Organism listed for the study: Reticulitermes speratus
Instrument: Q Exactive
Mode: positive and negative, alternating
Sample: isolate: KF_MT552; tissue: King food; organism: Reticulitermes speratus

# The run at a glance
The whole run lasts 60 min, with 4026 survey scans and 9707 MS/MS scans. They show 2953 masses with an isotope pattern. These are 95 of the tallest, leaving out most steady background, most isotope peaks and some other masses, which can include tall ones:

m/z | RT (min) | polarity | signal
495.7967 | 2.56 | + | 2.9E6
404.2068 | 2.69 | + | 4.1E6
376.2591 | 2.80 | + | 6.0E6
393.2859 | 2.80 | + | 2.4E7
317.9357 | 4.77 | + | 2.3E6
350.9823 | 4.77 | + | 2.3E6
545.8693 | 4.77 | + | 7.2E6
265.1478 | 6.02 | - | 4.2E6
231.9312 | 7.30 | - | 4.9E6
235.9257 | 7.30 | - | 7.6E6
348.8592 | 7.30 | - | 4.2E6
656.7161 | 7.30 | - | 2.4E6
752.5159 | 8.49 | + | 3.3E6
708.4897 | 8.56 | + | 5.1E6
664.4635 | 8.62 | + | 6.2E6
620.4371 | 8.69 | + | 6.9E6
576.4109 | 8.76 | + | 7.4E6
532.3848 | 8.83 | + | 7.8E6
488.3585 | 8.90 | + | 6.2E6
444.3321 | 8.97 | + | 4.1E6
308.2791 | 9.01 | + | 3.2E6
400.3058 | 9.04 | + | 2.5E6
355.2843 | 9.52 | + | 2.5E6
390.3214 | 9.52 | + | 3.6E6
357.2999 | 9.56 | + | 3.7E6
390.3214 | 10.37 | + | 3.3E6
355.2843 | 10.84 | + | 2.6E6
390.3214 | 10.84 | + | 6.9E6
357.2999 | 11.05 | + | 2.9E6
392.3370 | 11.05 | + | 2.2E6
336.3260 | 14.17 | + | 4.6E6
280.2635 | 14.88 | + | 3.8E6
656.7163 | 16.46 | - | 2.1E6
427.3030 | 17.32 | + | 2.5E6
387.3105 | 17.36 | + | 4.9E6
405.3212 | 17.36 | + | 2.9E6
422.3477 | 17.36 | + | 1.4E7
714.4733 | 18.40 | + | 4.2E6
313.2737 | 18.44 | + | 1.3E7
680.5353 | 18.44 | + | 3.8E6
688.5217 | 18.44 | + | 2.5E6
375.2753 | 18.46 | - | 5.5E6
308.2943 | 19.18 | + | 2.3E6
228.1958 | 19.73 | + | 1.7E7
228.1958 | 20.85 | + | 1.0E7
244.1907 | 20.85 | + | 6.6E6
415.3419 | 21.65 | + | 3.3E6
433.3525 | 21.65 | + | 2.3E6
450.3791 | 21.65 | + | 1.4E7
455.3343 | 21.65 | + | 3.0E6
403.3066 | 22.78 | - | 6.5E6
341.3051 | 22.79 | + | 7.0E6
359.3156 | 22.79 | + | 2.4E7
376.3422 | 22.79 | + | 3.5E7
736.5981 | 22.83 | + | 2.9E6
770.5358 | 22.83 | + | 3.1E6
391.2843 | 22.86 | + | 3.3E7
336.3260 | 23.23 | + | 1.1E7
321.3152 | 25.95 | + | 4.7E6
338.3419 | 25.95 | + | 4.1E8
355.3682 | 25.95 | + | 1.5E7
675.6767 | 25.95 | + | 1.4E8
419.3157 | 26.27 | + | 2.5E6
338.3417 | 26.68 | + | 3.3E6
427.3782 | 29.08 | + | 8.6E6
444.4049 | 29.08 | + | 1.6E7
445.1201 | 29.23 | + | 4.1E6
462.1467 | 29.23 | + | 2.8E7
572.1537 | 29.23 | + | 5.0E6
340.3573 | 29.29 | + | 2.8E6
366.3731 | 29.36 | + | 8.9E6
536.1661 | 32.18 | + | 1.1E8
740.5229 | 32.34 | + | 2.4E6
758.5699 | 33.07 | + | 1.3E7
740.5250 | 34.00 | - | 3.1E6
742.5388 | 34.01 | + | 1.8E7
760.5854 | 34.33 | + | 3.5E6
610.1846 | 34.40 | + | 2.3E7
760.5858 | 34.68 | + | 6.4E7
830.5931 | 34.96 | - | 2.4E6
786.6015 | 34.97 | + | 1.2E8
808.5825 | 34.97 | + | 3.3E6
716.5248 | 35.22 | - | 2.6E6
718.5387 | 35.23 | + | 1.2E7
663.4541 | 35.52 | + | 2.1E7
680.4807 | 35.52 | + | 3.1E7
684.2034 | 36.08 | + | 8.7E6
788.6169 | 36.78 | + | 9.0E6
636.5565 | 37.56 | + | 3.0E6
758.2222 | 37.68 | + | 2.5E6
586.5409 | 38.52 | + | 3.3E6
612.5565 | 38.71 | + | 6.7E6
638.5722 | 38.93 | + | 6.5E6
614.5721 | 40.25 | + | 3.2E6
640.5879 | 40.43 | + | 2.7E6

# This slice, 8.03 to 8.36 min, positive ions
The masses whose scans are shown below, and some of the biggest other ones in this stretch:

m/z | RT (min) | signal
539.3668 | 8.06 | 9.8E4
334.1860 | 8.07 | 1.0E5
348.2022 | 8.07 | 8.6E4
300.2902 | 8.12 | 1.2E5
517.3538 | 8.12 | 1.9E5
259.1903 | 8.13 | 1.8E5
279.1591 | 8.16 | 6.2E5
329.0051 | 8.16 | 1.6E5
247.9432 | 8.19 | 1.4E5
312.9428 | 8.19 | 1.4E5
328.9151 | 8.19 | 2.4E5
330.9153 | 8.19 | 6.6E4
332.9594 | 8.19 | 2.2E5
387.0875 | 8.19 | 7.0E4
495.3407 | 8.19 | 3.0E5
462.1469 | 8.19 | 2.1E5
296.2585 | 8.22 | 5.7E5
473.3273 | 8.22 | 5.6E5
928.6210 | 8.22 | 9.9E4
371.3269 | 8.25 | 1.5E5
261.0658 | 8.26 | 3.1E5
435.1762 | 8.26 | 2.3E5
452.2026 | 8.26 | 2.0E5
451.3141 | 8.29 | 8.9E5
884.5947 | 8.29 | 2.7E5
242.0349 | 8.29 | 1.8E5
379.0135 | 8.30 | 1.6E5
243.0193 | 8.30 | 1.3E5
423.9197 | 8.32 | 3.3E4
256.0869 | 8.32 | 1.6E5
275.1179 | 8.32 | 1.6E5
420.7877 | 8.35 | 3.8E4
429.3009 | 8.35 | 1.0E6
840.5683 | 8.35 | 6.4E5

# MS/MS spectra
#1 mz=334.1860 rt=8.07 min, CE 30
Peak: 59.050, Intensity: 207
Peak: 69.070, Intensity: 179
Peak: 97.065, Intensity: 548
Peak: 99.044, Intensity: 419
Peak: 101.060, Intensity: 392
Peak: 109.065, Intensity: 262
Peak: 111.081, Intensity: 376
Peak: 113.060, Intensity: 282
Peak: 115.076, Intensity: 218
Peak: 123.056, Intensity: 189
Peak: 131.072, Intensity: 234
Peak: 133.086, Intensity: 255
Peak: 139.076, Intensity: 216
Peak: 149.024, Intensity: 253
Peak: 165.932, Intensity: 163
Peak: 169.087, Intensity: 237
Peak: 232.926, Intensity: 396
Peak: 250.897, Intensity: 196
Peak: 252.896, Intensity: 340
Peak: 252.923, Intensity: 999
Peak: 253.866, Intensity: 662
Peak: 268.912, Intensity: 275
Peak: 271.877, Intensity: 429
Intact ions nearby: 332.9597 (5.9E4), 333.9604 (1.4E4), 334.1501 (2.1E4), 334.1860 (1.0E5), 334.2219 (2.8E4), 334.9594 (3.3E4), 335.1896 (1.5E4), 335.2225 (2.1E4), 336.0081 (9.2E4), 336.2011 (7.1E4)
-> Best ion formula, uncertain: C15H28NO7+. This spectrum alone may not be enough to confirm it.

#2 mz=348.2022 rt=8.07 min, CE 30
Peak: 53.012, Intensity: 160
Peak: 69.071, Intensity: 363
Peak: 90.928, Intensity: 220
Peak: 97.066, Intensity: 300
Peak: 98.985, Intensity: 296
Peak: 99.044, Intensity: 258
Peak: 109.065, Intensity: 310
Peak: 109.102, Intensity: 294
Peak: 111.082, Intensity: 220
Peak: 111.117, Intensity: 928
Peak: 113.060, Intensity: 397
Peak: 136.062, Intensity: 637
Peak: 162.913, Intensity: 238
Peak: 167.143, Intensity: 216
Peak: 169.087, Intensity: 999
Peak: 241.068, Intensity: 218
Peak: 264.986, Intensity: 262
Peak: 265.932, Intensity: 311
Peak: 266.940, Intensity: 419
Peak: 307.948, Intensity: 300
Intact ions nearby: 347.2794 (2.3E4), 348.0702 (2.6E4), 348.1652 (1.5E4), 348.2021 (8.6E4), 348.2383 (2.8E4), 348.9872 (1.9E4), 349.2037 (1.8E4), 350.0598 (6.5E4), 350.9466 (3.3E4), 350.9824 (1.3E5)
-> No confident formula. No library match. The spectrum may be mixed.

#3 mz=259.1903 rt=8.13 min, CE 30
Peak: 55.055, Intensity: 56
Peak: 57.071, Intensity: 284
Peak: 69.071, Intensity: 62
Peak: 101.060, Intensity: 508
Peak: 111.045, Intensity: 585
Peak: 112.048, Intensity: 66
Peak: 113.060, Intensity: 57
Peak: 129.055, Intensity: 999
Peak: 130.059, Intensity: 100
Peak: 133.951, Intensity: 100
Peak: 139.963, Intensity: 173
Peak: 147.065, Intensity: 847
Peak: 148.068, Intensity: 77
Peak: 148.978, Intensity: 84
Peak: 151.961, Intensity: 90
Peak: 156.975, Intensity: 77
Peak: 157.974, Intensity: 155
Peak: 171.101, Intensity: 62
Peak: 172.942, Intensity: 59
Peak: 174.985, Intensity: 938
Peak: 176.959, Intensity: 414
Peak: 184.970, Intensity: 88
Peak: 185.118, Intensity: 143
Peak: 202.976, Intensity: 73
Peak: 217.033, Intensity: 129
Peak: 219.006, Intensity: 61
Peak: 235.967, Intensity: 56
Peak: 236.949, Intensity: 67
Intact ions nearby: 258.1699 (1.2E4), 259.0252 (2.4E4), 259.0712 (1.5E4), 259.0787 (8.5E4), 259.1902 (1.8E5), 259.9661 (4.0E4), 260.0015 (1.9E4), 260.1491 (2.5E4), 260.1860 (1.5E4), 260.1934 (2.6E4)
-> Ion C14H27O4+, likely [M+H]+ of C14H26O4; structure open. Likely class: Fatty Acyls.
Assigned peaks: 185.118 C10H17O3+ (C4H10O lost); 147.065 C6H11O4+; 129.055 C6H9O3+; 113.060 C6H9O2+; 111.045 C6H7O2+; 101.060 C5H9O2+; 69.071 C5H9+; 57.071 C4H9+; 55.055 C4H7+

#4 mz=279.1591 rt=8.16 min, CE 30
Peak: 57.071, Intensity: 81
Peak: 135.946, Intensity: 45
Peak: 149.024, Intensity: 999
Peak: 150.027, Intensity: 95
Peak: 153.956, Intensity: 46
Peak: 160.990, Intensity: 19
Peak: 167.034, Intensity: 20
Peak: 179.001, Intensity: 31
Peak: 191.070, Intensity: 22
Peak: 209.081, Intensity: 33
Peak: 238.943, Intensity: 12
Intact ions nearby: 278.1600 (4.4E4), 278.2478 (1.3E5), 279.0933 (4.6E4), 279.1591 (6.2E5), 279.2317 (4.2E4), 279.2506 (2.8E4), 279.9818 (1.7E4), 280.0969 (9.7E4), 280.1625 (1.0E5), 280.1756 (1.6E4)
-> Tentatively Dibutyl phthalate, CCCCOC(=O)c1ccccc1C(=O)OCCCC or a related isomer (C16H22O4, [M+H]+). Likely class: Benzene and substituted derivatives.
Assigned peaks: 149.024 C8H5O3+; 57.071 C4H9+

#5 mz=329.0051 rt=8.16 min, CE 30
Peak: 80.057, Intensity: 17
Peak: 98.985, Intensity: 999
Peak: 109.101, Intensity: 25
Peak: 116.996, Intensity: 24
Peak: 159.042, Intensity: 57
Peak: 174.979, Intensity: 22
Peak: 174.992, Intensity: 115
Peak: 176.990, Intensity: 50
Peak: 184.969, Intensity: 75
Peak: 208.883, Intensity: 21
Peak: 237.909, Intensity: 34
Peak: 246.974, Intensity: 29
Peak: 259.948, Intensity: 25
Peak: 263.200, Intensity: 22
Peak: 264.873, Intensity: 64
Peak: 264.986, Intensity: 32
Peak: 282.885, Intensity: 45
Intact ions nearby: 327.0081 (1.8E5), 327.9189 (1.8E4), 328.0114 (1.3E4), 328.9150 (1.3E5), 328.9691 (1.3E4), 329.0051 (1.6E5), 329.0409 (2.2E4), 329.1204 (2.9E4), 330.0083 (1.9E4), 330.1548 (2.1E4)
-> Reads as inorganic or metal-containing ion. A better scan would help confirm this. The spectrum may be mixed.

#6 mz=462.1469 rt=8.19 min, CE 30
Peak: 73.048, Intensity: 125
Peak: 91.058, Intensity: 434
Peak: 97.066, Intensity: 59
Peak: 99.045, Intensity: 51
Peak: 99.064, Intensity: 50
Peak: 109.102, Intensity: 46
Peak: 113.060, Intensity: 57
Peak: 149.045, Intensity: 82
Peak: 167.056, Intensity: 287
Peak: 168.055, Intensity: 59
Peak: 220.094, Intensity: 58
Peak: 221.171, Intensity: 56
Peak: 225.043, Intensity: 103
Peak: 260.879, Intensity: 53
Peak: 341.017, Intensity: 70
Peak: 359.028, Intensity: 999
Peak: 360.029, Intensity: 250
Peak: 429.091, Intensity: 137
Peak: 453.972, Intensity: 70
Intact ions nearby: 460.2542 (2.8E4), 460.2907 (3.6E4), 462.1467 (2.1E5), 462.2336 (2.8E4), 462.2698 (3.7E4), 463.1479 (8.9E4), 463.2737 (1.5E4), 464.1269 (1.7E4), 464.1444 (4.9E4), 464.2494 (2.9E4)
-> Reads as siloxane background ion.

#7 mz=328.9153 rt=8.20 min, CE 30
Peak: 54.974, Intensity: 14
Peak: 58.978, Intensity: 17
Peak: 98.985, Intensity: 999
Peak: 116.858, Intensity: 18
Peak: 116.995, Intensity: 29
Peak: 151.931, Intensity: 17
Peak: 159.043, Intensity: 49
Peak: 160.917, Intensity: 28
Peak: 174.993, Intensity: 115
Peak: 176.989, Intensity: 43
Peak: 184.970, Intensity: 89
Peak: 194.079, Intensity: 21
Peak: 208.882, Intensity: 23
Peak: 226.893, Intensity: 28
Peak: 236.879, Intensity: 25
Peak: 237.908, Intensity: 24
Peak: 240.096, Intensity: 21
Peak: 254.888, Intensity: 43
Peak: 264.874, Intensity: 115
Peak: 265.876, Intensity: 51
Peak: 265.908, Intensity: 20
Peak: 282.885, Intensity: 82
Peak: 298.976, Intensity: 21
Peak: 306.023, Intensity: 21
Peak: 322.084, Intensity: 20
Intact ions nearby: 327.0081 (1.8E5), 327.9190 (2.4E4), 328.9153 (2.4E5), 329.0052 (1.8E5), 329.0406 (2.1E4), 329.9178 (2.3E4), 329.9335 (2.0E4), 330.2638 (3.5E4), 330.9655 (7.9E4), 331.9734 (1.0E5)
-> Reads as inorganic or metal-containing ion.

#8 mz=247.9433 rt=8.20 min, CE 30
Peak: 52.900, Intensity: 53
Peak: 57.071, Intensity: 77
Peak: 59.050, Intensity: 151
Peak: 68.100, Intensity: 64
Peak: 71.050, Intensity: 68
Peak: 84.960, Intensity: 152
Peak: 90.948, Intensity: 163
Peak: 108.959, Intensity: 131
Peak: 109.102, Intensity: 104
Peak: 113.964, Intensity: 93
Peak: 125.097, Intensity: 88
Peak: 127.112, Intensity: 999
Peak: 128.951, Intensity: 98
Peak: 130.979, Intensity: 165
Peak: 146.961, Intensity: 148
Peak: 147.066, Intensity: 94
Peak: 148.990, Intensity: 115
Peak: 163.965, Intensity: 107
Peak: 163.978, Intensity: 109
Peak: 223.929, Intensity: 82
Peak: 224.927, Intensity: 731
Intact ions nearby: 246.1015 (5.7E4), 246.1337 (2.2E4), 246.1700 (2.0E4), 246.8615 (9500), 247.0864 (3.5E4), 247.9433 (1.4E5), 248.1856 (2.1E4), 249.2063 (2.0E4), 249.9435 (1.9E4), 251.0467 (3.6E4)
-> No confident formula. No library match.

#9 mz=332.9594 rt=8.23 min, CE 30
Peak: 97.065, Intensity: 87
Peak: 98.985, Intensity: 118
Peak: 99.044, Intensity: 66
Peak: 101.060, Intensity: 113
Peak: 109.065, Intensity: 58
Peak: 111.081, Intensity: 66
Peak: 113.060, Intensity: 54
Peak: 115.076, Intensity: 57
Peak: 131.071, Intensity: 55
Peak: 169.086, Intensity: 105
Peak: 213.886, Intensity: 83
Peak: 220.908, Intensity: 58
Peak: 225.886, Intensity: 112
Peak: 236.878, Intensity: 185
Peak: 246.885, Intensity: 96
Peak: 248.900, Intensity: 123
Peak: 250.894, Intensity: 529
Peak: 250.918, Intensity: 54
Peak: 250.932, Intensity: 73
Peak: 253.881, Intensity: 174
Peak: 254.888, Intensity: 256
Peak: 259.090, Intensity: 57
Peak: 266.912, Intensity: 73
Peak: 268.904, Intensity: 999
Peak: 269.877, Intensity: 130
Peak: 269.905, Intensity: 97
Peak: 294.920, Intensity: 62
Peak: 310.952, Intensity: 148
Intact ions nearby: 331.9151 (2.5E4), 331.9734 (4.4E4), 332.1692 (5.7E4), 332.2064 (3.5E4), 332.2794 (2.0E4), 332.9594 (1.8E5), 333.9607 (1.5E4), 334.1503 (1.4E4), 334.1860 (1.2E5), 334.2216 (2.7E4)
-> Reads as inorganic or metal-containing ion.

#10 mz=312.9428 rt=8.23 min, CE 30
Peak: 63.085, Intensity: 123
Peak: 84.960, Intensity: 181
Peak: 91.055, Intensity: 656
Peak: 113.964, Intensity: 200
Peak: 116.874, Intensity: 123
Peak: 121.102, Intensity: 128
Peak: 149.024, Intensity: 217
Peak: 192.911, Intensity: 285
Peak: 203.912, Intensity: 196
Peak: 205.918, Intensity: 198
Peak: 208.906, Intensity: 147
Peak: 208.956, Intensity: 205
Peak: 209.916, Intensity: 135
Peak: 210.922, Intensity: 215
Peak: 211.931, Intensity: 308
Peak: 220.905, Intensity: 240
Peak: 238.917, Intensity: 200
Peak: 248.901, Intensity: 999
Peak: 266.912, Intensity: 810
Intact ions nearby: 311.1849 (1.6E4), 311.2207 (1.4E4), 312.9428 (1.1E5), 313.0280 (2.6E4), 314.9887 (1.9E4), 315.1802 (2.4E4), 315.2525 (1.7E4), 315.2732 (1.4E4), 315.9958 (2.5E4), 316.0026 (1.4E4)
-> Reads as inorganic or metal-containing ion.

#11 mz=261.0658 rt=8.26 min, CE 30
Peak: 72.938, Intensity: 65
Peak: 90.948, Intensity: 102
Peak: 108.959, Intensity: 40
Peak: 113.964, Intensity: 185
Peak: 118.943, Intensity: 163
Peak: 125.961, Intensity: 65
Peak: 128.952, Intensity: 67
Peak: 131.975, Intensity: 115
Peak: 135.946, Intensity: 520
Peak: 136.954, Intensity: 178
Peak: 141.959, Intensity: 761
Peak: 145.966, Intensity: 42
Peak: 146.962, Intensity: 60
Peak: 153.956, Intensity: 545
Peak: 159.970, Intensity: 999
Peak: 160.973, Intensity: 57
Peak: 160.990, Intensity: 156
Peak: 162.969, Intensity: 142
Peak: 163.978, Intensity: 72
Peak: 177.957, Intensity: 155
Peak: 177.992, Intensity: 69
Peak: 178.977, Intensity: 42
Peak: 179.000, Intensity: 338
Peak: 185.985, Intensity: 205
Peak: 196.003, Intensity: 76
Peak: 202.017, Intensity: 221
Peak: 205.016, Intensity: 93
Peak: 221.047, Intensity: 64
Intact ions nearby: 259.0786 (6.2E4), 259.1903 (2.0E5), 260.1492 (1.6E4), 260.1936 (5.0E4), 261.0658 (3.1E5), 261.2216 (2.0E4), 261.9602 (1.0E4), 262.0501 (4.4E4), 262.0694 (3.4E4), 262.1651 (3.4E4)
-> Probably not a sample metabolite as such: iron adduct ion, FeC9H19NO4+.

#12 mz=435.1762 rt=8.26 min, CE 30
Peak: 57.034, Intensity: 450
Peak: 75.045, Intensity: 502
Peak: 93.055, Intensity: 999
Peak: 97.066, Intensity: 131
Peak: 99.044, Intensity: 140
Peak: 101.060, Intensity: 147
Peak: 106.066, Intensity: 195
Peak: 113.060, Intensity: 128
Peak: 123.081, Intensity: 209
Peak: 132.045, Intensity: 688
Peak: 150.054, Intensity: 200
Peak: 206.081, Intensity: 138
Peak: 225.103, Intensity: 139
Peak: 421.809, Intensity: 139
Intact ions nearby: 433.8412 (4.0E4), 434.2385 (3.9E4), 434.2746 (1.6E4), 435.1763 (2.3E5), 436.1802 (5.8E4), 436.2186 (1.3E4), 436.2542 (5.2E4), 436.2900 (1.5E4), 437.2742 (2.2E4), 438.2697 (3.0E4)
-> Best ion formula, uncertain: C21H27N2O8+.
Candidates for C21H26N2O8 [M+H]+, with the chance of each: O=C(Nc1ccc(Cc2ccc(NC(=O)OCC(O)CO)cc2)cc1)OCC(O)CO (in silico) 0.18; other 0.82
Assigned peaks: 225.103 C14H13N2O+; 206.081 C11H12NO3+; 150.054 C8H8NO2+; 132.045 C8H6NO+; 123.081 C8H11O+; 113.060 C6H9O2+; 106.066 C7H8N+; 101.060 C5H9O2+; 99.044 C5H7O2+; 97.066 C6H9O+; 93.055 C3H9O3+; 75.045 C3H7O2+; 57.034 C3H5O+

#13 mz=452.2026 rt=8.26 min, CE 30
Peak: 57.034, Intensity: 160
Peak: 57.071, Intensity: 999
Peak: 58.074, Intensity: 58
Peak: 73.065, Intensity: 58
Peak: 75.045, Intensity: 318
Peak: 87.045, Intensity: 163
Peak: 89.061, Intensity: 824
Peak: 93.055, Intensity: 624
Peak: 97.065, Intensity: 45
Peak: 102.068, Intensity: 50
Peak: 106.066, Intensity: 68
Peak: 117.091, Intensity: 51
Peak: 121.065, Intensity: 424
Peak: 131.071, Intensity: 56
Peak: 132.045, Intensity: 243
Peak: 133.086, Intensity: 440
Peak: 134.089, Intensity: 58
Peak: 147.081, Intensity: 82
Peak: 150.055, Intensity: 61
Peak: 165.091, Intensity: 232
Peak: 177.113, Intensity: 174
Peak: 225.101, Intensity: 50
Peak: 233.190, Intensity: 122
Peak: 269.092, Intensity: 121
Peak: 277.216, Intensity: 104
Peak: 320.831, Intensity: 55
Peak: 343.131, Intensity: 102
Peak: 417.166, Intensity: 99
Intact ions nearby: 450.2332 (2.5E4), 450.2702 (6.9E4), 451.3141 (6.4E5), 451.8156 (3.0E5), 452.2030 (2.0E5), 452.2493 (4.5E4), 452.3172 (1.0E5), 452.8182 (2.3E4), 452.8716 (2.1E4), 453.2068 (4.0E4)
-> Ion C21H30N3O8+, likely [M+NH4]+ of C21H26N2O8; structure open. Likely class: Benzene and substituted derivatives. A better scan would help confirm this. The spectrum may be mixed.
Candidates for C21H26N2O8 [M+NH4]+, with the chance of each: O=C(Nc1ccc(Cc2ccc(NC(=O)OCC(O)CO)cc2)cc1)OCC(O)CO (in silico) 0.17; O=C(Nc1ccc(Cc2ccc(NC(=O)OC(CO)CO)cc2)cc1)OC(CO)CO 0.05; other 0.78
Assigned peaks: 417.166 C21H25N2O7+ (H2O + NH3 lost); 277.216 C18H29O2+; 233.190 C16H25O+; 177.113 C8H17O4+; 165.091 C10H13O2+; 150.055 C8H8NO2+; 147.081 C10H11O+; 133.086 C6H13O3+; 132.045 C8H6NO+; 131.071 C6H11O3+; 121.065 C8H9O+; 117.091 C6H13O2+; 106.066 C7H8N+; 97.065 C6H9O+; 93.055 C3H9O3+; 89.061 C4H9O2+; 87.045 C4H7O2+; 75.045 C3H7O2+; 73.065 C4H9O+; 57.071 C4H9+; 57.034 C3H5O+

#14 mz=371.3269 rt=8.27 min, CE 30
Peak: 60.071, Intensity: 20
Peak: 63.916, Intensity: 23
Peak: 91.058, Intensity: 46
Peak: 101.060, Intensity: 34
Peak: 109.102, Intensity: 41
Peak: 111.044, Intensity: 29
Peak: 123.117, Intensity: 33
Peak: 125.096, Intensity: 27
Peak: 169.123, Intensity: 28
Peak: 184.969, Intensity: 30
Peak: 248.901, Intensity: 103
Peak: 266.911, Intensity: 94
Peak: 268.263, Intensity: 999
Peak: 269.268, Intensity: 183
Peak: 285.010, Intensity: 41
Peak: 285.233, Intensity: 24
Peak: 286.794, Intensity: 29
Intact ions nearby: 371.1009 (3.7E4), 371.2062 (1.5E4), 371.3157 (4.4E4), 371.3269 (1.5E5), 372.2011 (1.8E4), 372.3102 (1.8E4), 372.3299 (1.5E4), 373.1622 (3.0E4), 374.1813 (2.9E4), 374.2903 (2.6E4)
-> Composition C21H43N2O3+; not identified further.
Assigned peaks: 268.263 C17H34NO+; 109.102 C8H13+

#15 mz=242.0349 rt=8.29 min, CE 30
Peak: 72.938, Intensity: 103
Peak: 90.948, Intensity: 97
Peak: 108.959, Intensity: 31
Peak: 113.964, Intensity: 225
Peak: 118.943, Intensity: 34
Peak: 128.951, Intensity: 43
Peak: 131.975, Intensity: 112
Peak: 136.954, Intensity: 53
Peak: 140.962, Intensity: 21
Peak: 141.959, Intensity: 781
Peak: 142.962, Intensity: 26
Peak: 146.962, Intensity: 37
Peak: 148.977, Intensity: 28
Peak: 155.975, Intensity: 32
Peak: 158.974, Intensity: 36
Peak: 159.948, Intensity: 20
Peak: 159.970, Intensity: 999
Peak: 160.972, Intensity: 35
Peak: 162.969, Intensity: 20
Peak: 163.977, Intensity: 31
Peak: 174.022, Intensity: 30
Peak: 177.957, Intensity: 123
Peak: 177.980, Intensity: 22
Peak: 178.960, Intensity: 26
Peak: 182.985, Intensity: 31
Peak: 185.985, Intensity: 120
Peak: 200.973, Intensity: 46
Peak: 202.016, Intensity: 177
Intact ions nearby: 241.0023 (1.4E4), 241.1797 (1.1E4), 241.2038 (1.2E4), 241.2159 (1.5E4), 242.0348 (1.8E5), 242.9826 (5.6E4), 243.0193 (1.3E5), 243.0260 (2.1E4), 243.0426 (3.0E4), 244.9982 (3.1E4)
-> Reads as inorganic or metal-containing ion.

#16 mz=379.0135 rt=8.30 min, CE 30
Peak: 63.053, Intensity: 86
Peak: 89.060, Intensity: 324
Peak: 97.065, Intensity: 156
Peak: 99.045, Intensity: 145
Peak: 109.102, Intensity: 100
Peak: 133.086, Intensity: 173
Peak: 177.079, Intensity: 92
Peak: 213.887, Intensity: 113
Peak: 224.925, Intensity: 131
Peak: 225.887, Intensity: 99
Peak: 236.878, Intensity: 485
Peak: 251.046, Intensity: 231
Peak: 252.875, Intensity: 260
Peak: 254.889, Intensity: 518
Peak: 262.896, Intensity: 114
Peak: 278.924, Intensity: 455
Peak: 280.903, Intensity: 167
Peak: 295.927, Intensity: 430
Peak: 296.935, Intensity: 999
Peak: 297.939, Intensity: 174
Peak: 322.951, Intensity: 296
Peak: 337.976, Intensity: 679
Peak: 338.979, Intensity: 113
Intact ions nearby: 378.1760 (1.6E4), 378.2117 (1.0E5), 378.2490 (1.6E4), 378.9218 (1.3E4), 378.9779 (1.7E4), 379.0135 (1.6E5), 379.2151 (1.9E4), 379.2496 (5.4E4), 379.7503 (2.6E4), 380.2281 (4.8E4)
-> Reads as inorganic or metal-containing ion.

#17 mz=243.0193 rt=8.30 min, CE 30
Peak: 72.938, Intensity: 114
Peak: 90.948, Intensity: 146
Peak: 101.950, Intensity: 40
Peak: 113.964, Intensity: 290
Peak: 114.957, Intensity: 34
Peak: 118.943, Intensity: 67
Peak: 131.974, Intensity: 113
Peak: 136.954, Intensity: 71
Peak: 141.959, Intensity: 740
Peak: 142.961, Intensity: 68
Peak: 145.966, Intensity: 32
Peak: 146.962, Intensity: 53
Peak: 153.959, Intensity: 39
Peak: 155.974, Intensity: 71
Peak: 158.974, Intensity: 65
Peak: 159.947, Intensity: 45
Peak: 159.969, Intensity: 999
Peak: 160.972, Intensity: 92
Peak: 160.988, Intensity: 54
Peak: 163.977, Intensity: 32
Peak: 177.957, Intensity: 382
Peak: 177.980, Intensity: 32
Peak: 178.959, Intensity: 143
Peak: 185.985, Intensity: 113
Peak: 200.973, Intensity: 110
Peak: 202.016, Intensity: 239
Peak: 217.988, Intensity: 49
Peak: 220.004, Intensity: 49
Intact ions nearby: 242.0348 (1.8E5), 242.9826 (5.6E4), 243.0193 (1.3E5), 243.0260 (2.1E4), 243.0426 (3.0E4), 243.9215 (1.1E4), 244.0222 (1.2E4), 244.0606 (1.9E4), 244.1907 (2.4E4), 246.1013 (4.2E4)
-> Reads as inorganic or metal-containing ion.

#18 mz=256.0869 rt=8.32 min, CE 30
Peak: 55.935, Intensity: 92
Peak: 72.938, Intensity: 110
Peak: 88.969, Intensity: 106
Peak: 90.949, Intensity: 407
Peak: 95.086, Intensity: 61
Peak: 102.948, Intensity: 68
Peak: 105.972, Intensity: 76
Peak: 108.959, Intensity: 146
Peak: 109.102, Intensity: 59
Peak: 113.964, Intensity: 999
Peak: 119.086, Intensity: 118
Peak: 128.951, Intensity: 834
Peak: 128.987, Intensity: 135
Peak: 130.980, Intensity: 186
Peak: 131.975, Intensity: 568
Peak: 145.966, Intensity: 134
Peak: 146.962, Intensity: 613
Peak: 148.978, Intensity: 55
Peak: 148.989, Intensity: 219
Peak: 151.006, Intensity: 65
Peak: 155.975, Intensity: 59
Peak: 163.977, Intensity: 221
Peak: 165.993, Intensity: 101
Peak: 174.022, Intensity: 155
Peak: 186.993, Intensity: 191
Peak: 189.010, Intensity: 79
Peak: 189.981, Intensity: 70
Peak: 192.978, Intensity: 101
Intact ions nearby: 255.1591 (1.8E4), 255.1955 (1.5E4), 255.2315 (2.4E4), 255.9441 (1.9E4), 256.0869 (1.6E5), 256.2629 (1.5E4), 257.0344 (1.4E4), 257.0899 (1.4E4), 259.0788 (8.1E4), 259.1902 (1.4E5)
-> Probably not a sample metabolite as such: iron adduct ion, FeC10H20N2O2+.

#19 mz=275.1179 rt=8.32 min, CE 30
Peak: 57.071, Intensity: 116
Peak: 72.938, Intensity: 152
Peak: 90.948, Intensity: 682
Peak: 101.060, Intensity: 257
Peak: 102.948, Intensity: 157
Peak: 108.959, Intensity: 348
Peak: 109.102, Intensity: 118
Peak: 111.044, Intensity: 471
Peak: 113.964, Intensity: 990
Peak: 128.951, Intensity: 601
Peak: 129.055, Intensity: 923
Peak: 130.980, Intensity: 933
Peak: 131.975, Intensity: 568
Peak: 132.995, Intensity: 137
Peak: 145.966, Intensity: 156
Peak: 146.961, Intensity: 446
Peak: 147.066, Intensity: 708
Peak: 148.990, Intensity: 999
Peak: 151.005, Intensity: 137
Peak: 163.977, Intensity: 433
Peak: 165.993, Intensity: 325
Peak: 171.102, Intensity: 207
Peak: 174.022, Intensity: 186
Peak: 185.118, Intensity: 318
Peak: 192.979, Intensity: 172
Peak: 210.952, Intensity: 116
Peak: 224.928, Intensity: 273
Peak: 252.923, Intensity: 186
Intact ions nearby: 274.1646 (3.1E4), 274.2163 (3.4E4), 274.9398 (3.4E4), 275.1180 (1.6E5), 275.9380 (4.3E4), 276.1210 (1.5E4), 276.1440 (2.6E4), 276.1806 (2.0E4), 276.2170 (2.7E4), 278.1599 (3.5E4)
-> Probably not a sample metabolite as such: iron adduct ion, FeC11H25NO3+.

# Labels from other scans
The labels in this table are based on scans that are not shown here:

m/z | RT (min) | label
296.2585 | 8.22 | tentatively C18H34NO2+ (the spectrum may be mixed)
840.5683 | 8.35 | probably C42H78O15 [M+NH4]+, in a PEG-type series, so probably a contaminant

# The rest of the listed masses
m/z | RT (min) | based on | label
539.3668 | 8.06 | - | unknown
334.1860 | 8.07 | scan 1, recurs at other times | tentatively C15H28NO7+ (perhaps background, or a peak's tail)
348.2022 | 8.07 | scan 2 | unknown
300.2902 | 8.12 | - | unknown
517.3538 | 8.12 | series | likely an ethoxylated polymer, in a series 44.026 Da apart in neutral mass
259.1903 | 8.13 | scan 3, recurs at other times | probably C14H26O4 [M+H]+ (perhaps background, or a peak's tail)
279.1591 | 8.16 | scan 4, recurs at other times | tentatively Dibutyl phthalate or an isomer, C16H22O4 [M+H]+, usually a lab contaminant (perhaps background, or a peak's tail)
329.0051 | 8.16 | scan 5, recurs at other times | probably an inorganic or metal-containing ion (perhaps background, or a peak's tail)
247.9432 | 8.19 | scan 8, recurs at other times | unknown (perhaps background, or a peak's tail)
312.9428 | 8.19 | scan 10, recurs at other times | probably an inorganic or metal-containing ion (perhaps background, or a peak's tail)
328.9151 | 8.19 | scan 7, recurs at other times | probably an inorganic or metal-containing ion (perhaps background, or a peak's tail)
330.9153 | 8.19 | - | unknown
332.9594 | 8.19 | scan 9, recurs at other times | probably an inorganic or metal-containing ion (perhaps background, or a peak's tail)
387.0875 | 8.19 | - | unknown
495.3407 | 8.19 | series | likely an ethoxylated polymer, in a series 44.026 Da apart in neutral mass
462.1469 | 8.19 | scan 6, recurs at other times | probably a siloxane background ion (perhaps background, or a peak's tail)
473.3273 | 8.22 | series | likely an ethoxylated polymer, in a series 44.026 Da apart in neutral mass
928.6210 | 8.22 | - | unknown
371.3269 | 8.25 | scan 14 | C21H43N2O3+
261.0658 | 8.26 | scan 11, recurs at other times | probably an iron adduct ion (perhaps background, or a peak's tail)
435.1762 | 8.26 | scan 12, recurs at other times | tentatively C21H27N2O8+ (perhaps background, or a peak's tail)
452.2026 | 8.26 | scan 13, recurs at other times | probably C21H26N2O8 [M+NH4]+ (the spectrum may be mixed) (perhaps background, or a peak's tail)
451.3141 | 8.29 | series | likely an ethoxylated polymer, in a series 44.026 Da apart in neutral mass
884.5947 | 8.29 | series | likely an ethoxylated polymer, in a series 44.026 Da apart in neutral mass
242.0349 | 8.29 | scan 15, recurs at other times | probably an inorganic or metal-containing ion (perhaps background, or a peak's tail)
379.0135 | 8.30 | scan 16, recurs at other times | probably an inorganic or metal-containing ion (perhaps background, or a peak's tail)
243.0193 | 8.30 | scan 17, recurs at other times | probably an inorganic or metal-containing ion (perhaps background, or a peak's tail)
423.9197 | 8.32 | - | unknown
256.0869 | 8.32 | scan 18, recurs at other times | probably an iron adduct ion (perhaps background, or a peak's tail)
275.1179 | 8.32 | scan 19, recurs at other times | probably an iron adduct ion (perhaps background, or a peak's tail)
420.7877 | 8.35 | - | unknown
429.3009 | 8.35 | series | likely an ethoxylated polymer, in a series 44.026 Da apart in neutral mass